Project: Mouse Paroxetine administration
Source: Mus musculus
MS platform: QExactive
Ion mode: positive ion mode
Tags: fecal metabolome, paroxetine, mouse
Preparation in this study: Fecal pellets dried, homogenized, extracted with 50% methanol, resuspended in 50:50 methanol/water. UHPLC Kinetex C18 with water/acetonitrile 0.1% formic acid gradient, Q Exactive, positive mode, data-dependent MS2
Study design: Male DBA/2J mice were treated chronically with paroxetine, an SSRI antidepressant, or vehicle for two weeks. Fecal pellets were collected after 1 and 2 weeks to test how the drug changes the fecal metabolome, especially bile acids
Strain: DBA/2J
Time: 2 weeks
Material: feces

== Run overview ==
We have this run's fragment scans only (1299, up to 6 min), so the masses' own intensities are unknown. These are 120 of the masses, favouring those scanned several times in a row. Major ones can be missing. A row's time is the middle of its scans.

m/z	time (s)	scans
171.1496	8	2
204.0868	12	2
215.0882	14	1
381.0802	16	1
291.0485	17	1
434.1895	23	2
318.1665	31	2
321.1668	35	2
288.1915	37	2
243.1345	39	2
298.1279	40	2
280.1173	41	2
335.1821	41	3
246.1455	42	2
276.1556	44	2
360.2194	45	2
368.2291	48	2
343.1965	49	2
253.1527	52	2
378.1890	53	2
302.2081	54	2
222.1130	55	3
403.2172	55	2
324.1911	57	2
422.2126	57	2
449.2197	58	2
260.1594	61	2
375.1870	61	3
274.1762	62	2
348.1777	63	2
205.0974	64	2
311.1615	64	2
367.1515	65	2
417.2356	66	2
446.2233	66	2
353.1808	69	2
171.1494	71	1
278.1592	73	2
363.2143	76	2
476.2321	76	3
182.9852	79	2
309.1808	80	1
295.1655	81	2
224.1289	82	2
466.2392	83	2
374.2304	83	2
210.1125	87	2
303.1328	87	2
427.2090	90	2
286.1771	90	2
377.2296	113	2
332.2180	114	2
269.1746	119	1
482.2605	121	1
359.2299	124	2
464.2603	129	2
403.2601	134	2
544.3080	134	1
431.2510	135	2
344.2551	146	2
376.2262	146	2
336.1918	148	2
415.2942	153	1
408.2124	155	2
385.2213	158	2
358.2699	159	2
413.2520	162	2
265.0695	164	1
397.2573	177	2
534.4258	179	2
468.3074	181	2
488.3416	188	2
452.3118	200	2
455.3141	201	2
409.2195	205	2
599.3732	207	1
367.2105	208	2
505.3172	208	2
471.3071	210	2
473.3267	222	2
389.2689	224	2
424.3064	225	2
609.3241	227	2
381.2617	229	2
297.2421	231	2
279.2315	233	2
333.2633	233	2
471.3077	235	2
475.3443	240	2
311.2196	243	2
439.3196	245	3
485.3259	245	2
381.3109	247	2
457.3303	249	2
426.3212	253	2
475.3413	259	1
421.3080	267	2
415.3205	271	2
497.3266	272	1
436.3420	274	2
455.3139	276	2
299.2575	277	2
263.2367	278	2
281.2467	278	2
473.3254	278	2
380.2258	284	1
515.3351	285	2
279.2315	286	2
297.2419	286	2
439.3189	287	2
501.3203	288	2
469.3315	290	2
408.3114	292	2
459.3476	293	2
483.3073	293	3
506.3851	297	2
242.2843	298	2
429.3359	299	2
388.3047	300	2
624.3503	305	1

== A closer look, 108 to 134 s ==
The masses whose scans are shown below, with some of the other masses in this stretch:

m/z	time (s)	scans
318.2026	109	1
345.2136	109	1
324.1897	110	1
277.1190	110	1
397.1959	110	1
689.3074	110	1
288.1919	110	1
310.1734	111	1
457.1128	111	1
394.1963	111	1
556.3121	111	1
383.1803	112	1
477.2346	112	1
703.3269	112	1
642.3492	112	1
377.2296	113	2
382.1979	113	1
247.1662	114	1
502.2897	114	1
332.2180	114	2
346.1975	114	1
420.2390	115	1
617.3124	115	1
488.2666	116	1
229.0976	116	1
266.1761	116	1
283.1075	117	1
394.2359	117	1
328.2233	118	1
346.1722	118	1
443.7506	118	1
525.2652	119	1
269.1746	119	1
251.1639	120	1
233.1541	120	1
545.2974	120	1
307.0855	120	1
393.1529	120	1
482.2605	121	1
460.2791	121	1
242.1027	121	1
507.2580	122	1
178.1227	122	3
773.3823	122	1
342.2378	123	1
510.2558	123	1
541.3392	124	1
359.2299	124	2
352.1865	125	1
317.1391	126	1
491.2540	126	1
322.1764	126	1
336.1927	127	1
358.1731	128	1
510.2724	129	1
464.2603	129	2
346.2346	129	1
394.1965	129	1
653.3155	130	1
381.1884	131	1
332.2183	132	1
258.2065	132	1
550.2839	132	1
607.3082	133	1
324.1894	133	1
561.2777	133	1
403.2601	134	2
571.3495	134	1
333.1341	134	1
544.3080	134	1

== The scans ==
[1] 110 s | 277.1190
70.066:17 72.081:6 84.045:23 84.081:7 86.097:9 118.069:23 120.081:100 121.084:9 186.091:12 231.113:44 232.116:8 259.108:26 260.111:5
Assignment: Tentatively 3-(5-benzyl-3,6-dioxopiperazin-2-yl)propanoic acid, O=C(O)CCC1NC(=O)C(Cc2ccccc2)NC1=O or a related isomer (C14H16N2O4, [M+H]+). Likely class: Carboxylic acids and derivatives.
Peak assignments: 259.108: C14H15N2O3+ (H2O lost); 231.113: C13H15N2O2+ (CH2O2 lost); 186.091: C12H12NO+ (C2H5NO3 lost); 86.097: C5H12N+; 84.081: C5H10N+; 84.045: C4H6NO+; 72.081: C4H10N+; 70.066: C4H8N+

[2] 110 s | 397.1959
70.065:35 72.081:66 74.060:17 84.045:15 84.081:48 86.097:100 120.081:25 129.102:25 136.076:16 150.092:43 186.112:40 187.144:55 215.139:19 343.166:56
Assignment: C19H29N2O7+; most likely C19H28N2O7 as [M+H]+. No structure assigned.
Peak assignments: 343.166: C19H23N2O4+ (3 H2O lost); 215.139: C10H19N2O3+; 187.144: C9H19N2O2+; 186.112: C9H16NO3+; 150.092: C9H12NO+; 136.076: C8H10NO+; 86.097: C5H12N+; 84.081: C5H10N+; 84.045: C4H6NO+; 74.060: C3H8NO+; 72.081: C4H10N+; 70.065: C4H8N+

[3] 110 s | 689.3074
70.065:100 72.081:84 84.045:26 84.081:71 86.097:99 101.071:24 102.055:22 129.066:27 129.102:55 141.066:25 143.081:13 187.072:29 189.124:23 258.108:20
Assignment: C27H45N8O13+; most likely C27H44N8O13 as [M+H]+. No structure assigned.
Peak assignments: 189.124: C8H17N2O3+; 143.081: C6H11N2O2+; 141.066: C6H9N2O2+; 129.066: C5H9N2O2+; 102.055: C4H8NO2+; 101.071: C4H9N2O+; 86.097: C5H12N+; 84.081: C5H10N+; 84.045: C4H6NO+; 72.081: C4H10N+; 70.065: C4H8N+

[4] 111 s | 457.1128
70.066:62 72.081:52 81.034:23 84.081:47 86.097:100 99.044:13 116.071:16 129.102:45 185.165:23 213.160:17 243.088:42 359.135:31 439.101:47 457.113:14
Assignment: Tentatively flavin mononucleotide, Cc1cc2nc3c(O)nc(=O)nc-3n(CC(O)C(O)C(O)COP(=O)(O)O)c2cc1C (C17H21N4O9P, [M+H]+). Likely class: Pteridines and derivatives.
Peak assignments: 457.113: precursor; 439.101: C17H20N4O8P+ (H2O lost); 359.135: C17H19N4O5+ (H3PO4 lost); 116.071: C5H10NO2+; 99.044: C5H7O2+; 86.097: C5H12N+; 84.081: C5H10N+; 81.034: C5H5O+; 72.081: C4H10N+; 70.066: C4H8N+
Chance of each structure for C17H21N4O9P [M+H]+: flavin mononucleotide, Cc1cc2nc3c(O)nc(=O)nc-3n(CC(O)C(O)C(O)COP(=O)(O)O)c2cc1C, p=61%; Cc1cc2nc3c(=O)[nH]c(=O)nc-3n(CC(O)C(OP(=O)(O)O)C(O)CO)c2cc1C, p=14%; Cc1cc2nc3c(=O)[nH]c(=O)nc-3n(CC(O)C(O)C(CO)OP(=O)(O)O)c2cc1C, p=9%; Cc1ccc2c(nc3c(=O)[nH]c(=O)nc-3n2CC(O)C(O)C(O)COP(=O)(O)O)c1C, p=6%; Cc1cc2nc3c(=O)n(P(=O)(O)O)c(=O)nc-3n(CC(O)C(O)C(O)CO)c2cc1C, p=5%; other, p=5%

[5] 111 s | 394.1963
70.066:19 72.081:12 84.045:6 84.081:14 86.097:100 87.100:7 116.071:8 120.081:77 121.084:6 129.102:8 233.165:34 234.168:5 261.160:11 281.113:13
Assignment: Tentatively Ile-Phe-Asp, CCC(C)C(N)C(=O)NC(Cc1ccccc1)C(=O)NC(CC(=O)O)C(=O)O or a related isomer (C19H27N3O6, [M+H]+). Likely class: Carboxylic acids and derivatives.
Peak assignments: 281.113: C13H17N2O5+; 261.160: C15H21N2O2+; 233.165: C14H21N2O+; 116.071: C5H10NO2+; 86.097: C5H12N+; 84.081: C5H10N+; 84.045: C4H6NO+; 72.081: C4H10N+; 70.066: C4H8N+

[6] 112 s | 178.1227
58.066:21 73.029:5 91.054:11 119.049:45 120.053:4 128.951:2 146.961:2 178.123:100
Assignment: Composition C11H16NO+; not identified further.
Peak assignments: 178.123: precursor; 119.049: C8H7O+ (C3H9N lost); 91.054: C7H7+ (C4H9NO lost); 58.066: C3H8N+
Chance of each structure for C11H16NO [M]+: (3-formylphenyl)methyl-trimethylazanium, C[N+](C)(C)Cc1cccc(C=O)c1, p=34%; (2-formylphenyl)methyl-trimethylazanium, C[N+](C)(C)Cc1ccccc1C=O, p=27%; trimethyl(phenacyl)azanium, C[N+](C)(C)CC(=O)c1ccccc1, p=16%; (4-formylphenyl)methyl-trimethylazanium, C[N+](C)(C)Cc1ccc(C=O)cc1, p=4%; other, p=19%

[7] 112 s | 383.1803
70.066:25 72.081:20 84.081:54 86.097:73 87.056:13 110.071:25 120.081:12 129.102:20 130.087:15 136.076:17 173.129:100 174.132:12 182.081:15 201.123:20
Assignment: Ion formula probably C18H27N2O7+.
Peak assignments: 201.123: C9H17N2O3+; 182.081: C9H12NO3+; 173.129: C8H17N2O2+; 136.076: C8H10NO+; 87.056: C3H7N2O+; 86.097: C5H12N+; 84.081: C5H10N+; 72.081: C4H10N+; 70.066: C4H8N+

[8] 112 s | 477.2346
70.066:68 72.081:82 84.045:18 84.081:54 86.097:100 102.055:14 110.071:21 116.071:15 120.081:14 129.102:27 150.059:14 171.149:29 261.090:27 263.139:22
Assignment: Small ions: 116.071 C5H10NO2+, 102.055 C4H8NO2+, 86.097 C5H12N+, 84.081 C5H10N+, 84.045 C4H6NO+, 72.081 C4H10N+, 70.066 C4H8N+. Often a marker: 86.097 (leucine or isoleucine immonium), 84.081 (lysine or pipecolate immonium), 84.045 (glutamate or glutamine fragment); isomers are possible. No formula scored well. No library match.

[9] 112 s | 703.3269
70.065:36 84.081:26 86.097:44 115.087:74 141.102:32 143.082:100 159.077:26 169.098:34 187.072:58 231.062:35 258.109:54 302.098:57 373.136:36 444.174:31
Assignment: Small ions: 115.087 C5H11N2O+, 86.097 C5H12N+, 84.081 C5H10N+, 70.065 C4H8N+. Often a marker: 86.097 (leucine or isoleucine immonium), 84.081 (lysine or pipecolate immonium), 70.065 (proline immonium); isomers are possible. No formula scored well. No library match.

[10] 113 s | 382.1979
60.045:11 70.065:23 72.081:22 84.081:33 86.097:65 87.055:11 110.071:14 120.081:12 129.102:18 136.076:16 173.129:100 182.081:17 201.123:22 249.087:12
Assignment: C18H28N3O6+; most likely C18H27N3O6 as [M+H]+. No structure assigned. Likely class: Polypeptides.
Peak assignments: 249.087: C12H13N2O4+; 201.123: C9H17N2O3+; 182.081: C9H12NO3+; 173.129: C8H17N2O2+; 136.076: C8H10NO+; 110.071: C5H8N3+; 87.055: C3H7N2O+; 86.097: C5H12N+; 84.081: C5H10N+; 72.081: C4H10N+; 70.065: C4H8N+; 60.045: C2H6NO+

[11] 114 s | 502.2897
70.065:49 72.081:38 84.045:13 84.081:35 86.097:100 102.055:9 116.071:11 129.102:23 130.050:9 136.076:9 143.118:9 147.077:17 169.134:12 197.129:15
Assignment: Ion formula probably C22H40N5O8+.
Peak assignments: 197.129: C10H17N2O2+; 169.134: C9H17N2O+; 147.077: C5H11N2O3+; 143.118: C7H15N2O+; 136.076: C8H10NO+; 130.050: C5H8NO3+; 116.071: C5H10NO2+; 102.055: C4H8NO2+; 86.097: C5H12N+; 84.081: C5H10N+; 84.045: C4H6NO+; 72.081: C4H10N+; 70.065: C4H8N+

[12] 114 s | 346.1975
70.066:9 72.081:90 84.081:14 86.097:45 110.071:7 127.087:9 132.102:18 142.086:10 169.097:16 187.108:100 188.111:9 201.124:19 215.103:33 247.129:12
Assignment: C15H28N3O6+; most likely C15H27N3O6 as [M+H]+. No structure assigned. Likely class: Polypeptides.
Peak assignments: 247.129: C10H19N2O5+ (C5H9NO lost); 215.103: C9H15N2O4+; 201.124: C9H17N2O3+; 187.108: C8H15N2O3+; 169.097: C8H13N2O2+; 142.086: C7H12NO2+; 132.102: C6H14NO2+; 127.087: C6H11N2O+; 110.071: C5H8N3+; 86.097: C5H12N+; 84.081: C5H10N+; 72.081: C4H10N+; 70.066: C4H8N+
Chance of each structure for C15H27N3O6 [M+H]+: Val-Asp-Ile, CCC(C)C(NC(=O)C(CC(=O)O)NC(=O)C(N)C(C)C)C(=O)O, p=9%; Val-Asp-Leu, CC(C)CC(NC(=O)C(CC(=O)O)NC(=O)C(N)C(C)C)C(=O)O, p=7%; other, p=84%

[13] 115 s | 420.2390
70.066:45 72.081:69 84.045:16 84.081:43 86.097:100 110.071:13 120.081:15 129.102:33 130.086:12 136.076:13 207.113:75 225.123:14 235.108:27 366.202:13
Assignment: Small ions: 86.097 C5H12N+, 84.081 C5H10N+, 84.045 C4H6NO+, 72.081 C4H10N+, 70.066 C4H8N+. Often a marker: 86.097 (leucine or isoleucine immonium), 84.081 (lysine or pipecolate immonium), 84.045 (glutamate or glutamine fragment); isomers are possible. No formula scored well. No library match.

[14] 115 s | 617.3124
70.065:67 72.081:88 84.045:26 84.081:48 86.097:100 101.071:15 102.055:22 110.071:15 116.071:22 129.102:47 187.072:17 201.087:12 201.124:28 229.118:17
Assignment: Ion formula probably C26H45N6O11+. The call may need more than this one scan.
Peak assignments: 229.118: C10H17N2O4+; 201.124: C9H17N2O3+; 201.087: C8H13N2O4+; 116.071: C5H10NO2+; 110.071: C5H8N3+; 102.055: C4H8NO2+; 101.071: C4H9N2O+; 86.097: C5H12N+; 84.081: C5H10N+; 84.045: C4H6NO+; 72.081: C4H10N+; 70.065: C4H8N+

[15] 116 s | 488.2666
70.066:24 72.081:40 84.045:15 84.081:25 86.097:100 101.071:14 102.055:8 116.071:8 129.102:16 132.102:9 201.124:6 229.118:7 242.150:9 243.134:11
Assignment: Small ions: 116.071 C5H10NO2+, 102.055 C4H8NO2+, 101.071 C4H9N2O+, 86.097 C5H12N+, 84.081 C5H10N+, 84.045 C4H6NO+, 72.081 C4H10N+, 70.066 C4H8N+. Often a marker: 86.097 (leucine or isoleucine immonium), 84.081 (lysine or pipecolate immonium), 70.066 (proline immonium); isomers are possible. No formula scored well. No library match.

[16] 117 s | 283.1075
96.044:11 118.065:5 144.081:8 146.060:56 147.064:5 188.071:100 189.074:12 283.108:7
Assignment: Composition C16H15N2O3+; not identified further. This scan alone may not settle the call.
Peak assignments: 283.108: precursor; 188.071: C11H10NO2+ (C5H5NO lost); 146.060: C9H8NO+; 144.081: C10H10N+; 118.065: C8H8N+; 96.044: C5H6NO+
Chance of each structure for C16H15N2O3 [M]+: O=C(O)C(Cc1c[nH]c2ccccc12)[n+]1cccc(O)c1 (in silico), p=18%; other, p=82%

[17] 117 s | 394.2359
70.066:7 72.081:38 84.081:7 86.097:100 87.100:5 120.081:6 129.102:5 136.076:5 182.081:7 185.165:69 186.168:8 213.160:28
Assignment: C20H32N3O5+; most likely C20H31N3O5 as [M+H]+. No structure assigned. Likely class: Polypeptides.
Peak assignments: 213.160: C11H21N2O2+; 185.165: C10H21N2O+; 182.081: C9H12NO3+; 136.076: C8H10NO+; 86.097: C5H12N+; 84.081: C5H10N+; 72.081: C4H10N+; 70.066: C4H8N+
Chance of each structure for C20H31N3O5 [M+H]+: Ile-Val-Tyr, CCC(C)C(N)C(=O)NC(C(=O)NC(Cc1ccc(O)cc1)C(=O)O)C(C)C, p=6%; Val-Ile-Tyr, CCC(C)C(NC(=O)C(N)C(C)C)C(=O)NC(Cc1ccc(O)cc1)C(=O)O, p=5%; other, p=89%

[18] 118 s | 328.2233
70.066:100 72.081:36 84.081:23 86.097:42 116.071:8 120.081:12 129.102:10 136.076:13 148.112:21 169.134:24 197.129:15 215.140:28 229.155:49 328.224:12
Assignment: C16H30N3O4+; most likely C16H29N3O4 as [M+H]+. No structure assigned.
Peak assignments: 328.224: precursor; 229.155: C11H21N2O3+ (C5H9NO lost); 215.140: C10H19N2O3+; 197.129: C10H17N2O2+; 169.134: C9H17N2O+; 148.112: C10H14N+; 136.076: C8H10NO+; 116.071: C5H10NO2+; 86.097: C5H12N+; 84.081: C5H10N+; 72.081: C4H10N+; 70.066: C4H8N+
Chance of each structure for C16H29N3O4 [M+H]+: Diprotin B, CC(C)CC(NC(=O)C1CCCN1C(=O)C(N)C(C)C)C(=O)O, p=18%; CCC(C)C(NC(=O)C1CCCN1C(=O)C(N)C(C)C)C(=O)O, p=13%; other, p=69%

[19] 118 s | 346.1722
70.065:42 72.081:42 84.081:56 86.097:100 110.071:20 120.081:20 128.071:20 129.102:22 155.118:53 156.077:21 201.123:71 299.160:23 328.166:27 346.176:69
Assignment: Small ions: 86.097 C5H12N+, 84.081 C5H10N+, 72.081 C4H10N+, 70.065 C4H8N+. Often a marker: 86.097 (leucine or isoleucine immonium), 84.081 (lysine or pipecolate immonium), 70.065 (proline immonium); isomers are possible. No formula scored well. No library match.

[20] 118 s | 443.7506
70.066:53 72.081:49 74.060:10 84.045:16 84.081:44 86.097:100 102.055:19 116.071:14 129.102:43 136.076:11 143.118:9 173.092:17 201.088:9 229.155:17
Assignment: Small ions: 116.071 C5H10NO2+, 102.055 C4H8NO2+, 86.097 C5H12N+, 84.081 C5H10N+, 84.045 C4H6NO+, 74.060 C3H8NO+, 72.081 C4H10N+, 70.066 C4H8N+. Often a marker: 86.097 (leucine or isoleucine immonium), 84.081 (lysine or pipecolate immonium), 84.045 (glutamate or glutamine fragment); isomers are possible. No formula scored well. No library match.

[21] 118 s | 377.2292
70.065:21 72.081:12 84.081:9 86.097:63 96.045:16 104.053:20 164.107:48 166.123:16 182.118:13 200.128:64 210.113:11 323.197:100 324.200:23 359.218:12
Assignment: C17H33N2O7+; most likely C17H32N2O7 as [M+H]+. No structure assigned. Likely class: Carboxylic acids and derivatives.
Peak assignments: 359.218: C17H31N2O6+ (H2O lost); 323.197: C17H27N2O4+ (3 H2O lost); 200.128: C10H18NO3+; 182.118: C10H16NO2+; 166.123: C10H16NO+; 164.107: C10H14NO+; 96.045: C5H6NO+; 86.097: C5H12N+; 84.081: C5H10N+; 72.081: C4H10N+; 70.065: C4H8N+

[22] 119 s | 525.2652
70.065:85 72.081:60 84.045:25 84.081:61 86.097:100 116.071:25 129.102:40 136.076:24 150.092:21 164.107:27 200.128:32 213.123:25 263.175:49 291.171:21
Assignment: Small ions: 116.071 C5H10NO2+, 86.097 C5H12N+, 84.081 C5H10N+, 84.045 C4H6NO+, 72.081 C4H10N+, 70.065 C4H8N+. Often a marker: 86.097 (leucine or isoleucine immonium), 84.081 (lysine or pipecolate immonium), 84.045 (glutamate or glutamine fragment); isomers are possible. Tentative formulas, best first: C22H41N2O12+, score 0.15. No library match.

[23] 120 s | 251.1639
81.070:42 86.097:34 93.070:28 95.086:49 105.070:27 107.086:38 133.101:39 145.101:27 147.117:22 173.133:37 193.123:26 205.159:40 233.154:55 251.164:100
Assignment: Losses from the precursor: H2O to 233.154, CH2O2 to 205.159. Small ions: 173.133 C13H17+, 147.117 C11H15+, 145.101 C11H13+, 133.101 C10H13+, 107.086 C8H11+, 105.070 C8H9+, 95.086 C7H11+, 93.070 C7H9+, 86.097 C5H12N+, 81.070 C6H9+. Often a marker: 86.097 (leucine or isoleucine immonium); isomers are possible. No formula scored well. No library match.

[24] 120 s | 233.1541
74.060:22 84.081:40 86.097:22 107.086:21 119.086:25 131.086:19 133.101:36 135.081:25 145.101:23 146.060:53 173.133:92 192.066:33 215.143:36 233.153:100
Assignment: Losses from the precursor: H2O to 215.143, C2H4O2 to 173.133. Small ions: 173.133 C13H17+, 145.101 C11H13+, 133.101 C10H13+, 131.086 C10H11+, 119.086 C9H11+, 107.086 C8H11+, 86.097 C5H12N+, 84.081 C5H10N+. Often a marker: 86.097 (leucine or isoleucine immonium), 84.081 (lysine or pipecolate immonium); isomers are possible. No formula scored well. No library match.

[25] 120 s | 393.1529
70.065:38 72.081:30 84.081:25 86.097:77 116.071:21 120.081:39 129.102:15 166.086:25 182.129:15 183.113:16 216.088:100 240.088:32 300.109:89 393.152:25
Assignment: Tentatively COC(=O)NC(C(=O)OC)C(O)Cc1c(C)nc2n(C)c3nc[nH]c3c(=O)n12 (C16H20N6O6, [M+H]+).
Peak assignments: 393.152: precursor; 300.109: C14H14N5O3+ (C2H7NO3 lost); 183.113: C9H15N2O2+; 182.129: C9H16N3O+; 166.086: C9H12NO2+; 116.071: C5H10NO2+; 86.097: C5H12N+; 84.081: C5H10N+; 72.081: C4H10N+; 70.065: C4H8N+
Chance of each structure for C16H20N6O6 [M+H]+: COC(=O)NC(C(=O)OC)C(O)Cc1c(C)nc2n(C)c3nc[nH]c3c(=O)n12, p=52%; other, p=48%

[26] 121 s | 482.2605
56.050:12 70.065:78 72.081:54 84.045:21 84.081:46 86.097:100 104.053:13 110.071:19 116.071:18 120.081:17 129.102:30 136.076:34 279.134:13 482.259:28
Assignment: C20H37N5NaO7+; most likely C20H37N5O7 as [M+Na]+. No structure assigned. Another ion of the same compound would help confirm this.
Peak assignments: 482.259: precursor; 136.076: C8H10NO+; 116.071: C5H10NO2+; 110.071: C5H8N3+; 86.097: C5H12N+; 84.081: C5H10N+; 84.045: C4H6NO+; 72.081: C4H10N+; 70.065: C4H8N+; 56.050: C3H6N+

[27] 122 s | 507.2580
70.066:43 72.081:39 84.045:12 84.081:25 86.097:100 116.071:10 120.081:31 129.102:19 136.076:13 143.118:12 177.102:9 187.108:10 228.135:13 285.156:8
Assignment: Small ions: 116.071 C5H10NO2+, 86.097 C5H12N+, 84.081 C5H10N+, 84.045 C4H6NO+, 72.081 C4H10N+, 70.066 C4H8N+. Often a marker: 86.097 (leucine or isoleucine immonium), 84.081 (lysine or pipecolate immonium), 70.066 (proline immonium); isomers are possible. No formula scored well. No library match.

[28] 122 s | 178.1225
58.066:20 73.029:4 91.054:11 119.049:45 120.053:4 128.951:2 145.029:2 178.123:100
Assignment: Composition C11H16NO+; not identified further.
Peak assignments: 178.123: precursor; 119.049: C8H7O+ (C3H9N lost); 91.054: C7H7+ (C4H9NO lost); 58.066: C3H8N+
Chance of each structure for C11H16NO [M]+: (3-formylphenyl)methyl-trimethylazanium, C[N+](C)(C)Cc1cccc(C=O)c1, p=34%; (2-formylphenyl)methyl-trimethylazanium, C[N+](C)(C)Cc1ccccc1C=O, p=27%; trimethyl(phenacyl)azanium, C[N+](C)(C)CC(=O)c1ccccc1, p=16%; (4-formylphenyl)methyl-trimethylazanium, C[N+](C)(C)Cc1ccc(C=O)cc1, p=4%; other, p=19%

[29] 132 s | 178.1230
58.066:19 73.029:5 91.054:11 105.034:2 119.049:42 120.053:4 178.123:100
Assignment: Composition C11H16NO+; not identified further. Likely class: Benzene and substituted derivatives.
Peak assignments: 178.123: precursor; 119.049: C8H7O+ (C3H9N lost); 105.034: C7H5O+ (C4H11N lost); 91.054: C7H7+ (C4H9NO lost); 58.066: C3H8N+
Chance of each structure for C11H16NO [M]+: (3-formylphenyl)methyl-trimethylazanium, C[N+](C)(C)Cc1cccc(C=O)c1, p=34%; (2-formylphenyl)methyl-trimethylazanium, C[N+](C)(C)Cc1ccccc1C=O, p=27%; trimethyl(phenacyl)azanium, C[N+](C)(C)CC(=O)c1ccccc1, p=16%; (4-formylphenyl)methyl-trimethylazanium, C[N+](C)(C)Cc1ccc(C=O)cc1, p=4%; other, p=19%

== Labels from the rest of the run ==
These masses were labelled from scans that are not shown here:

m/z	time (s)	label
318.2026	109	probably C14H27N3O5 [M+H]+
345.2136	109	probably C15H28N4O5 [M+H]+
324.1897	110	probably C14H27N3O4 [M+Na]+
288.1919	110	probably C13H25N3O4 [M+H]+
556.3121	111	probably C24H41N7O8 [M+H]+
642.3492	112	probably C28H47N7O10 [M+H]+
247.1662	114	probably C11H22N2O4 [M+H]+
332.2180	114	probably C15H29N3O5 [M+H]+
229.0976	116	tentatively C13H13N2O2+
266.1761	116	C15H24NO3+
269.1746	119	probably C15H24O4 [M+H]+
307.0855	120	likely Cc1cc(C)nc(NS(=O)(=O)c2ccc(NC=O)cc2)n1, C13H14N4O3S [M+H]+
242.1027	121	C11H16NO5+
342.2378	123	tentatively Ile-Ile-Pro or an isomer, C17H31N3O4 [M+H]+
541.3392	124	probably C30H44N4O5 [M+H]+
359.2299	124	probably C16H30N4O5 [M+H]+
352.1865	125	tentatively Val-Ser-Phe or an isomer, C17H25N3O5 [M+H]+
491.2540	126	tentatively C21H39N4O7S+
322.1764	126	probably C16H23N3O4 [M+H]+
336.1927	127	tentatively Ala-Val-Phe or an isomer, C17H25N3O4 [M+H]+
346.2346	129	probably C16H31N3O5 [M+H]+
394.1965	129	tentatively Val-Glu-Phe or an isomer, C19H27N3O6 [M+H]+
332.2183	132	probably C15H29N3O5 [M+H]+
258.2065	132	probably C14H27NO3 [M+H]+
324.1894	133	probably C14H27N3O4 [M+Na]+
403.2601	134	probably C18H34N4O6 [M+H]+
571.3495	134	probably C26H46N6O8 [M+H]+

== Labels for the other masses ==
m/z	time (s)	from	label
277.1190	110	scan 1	tentatively 3-(5-benzyl-3,6-dioxopiperazin-2-yl)propanoic acid or an isomer, C14H16N2O4 [M+H]+
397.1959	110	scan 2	probably C19H28N2O7 [M+H]+
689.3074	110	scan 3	probably C27H44N8O13 [M+H]+
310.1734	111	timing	probably [M+Na]+ of the molecule that gives 288.1919 (C13H25N3O4)
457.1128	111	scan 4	tentatively flavin mononucleotide, C17H21N4O9P [M+H]+
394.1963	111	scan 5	tentatively Ile-Phe-Asp or an isomer, C19H27N3O6 [M+H]+
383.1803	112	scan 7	tentatively C18H27N2O7+
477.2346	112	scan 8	not assigned
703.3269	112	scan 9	not assigned
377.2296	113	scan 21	probably C17H32N2O7 [M+H]+
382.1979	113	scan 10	probably C18H27N3O6 [M+H]+
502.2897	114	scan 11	tentatively C22H40N5O8+
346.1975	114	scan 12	probably C15H27N3O6 [M+H]+
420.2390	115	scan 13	not assigned
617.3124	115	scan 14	tentatively C26H45N6O11+
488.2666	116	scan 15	not assigned
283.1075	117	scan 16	probably C16H15N2O3+
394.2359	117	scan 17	probably C20H31N3O5 [M+H]+
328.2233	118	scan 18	probably C16H29N3O4 [M+H]+
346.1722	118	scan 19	not assigned
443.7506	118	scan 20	not assigned
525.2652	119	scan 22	not assigned
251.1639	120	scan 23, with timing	probably [M+H-H2O]+ of the molecule that gives 269.1746 (C15H24O4)
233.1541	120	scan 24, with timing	probably [M+H-2H2O]+ of the molecule that gives 269.1746 (C15H24O4)
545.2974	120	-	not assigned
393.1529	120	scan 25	tentatively COC(=O)NC(C(=O)OC)C(O)Cc1c(C)nc2n(C)c3nc[nH]c3c(=O)n12, C16H20N6O6 [M+H]+
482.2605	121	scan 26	probably C20H37N5O7 [M+Na]+
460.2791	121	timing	probably [M+H]+ of the molecule that gives 482.2605 (C20H37N5O7)
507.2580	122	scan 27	not assigned
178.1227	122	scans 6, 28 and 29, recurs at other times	C11H16NO+ (perhaps background, or a peak's tail)
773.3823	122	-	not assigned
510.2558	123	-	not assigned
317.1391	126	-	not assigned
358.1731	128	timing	probably [M+Na]+ of the molecule that gives 336.1927 (tentatively Ala-Val-Phe or an isomer)
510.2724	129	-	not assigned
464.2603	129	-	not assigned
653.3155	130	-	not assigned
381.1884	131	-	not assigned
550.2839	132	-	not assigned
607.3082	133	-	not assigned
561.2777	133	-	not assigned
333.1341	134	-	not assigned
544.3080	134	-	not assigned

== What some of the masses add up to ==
- At 110 s, 2 masses probably come from one molecule, C13H25N3O4: 288.1919 [M+H]+ and 310.1734 [M+Na]+.
- At 119 s, 3 masses probably come from one molecule, C15H24O4: 269.1746 [M+H]+, 251.1639 [M+H-H2O]+ and 233.1541 [M+H-2H2O]+.
- At 121 s, 2 masses probably come from one molecule, C20H37N5O7: 482.2605 [M+Na]+ and 460.2791 [M+H]+.
- At 127 s, 2 masses probably come from one molecule, tentatively Ala-Val-Phe or an isomer (C17H25N3O4): 336.1927 [M+H]+ and 358.1731 [M+Na]+.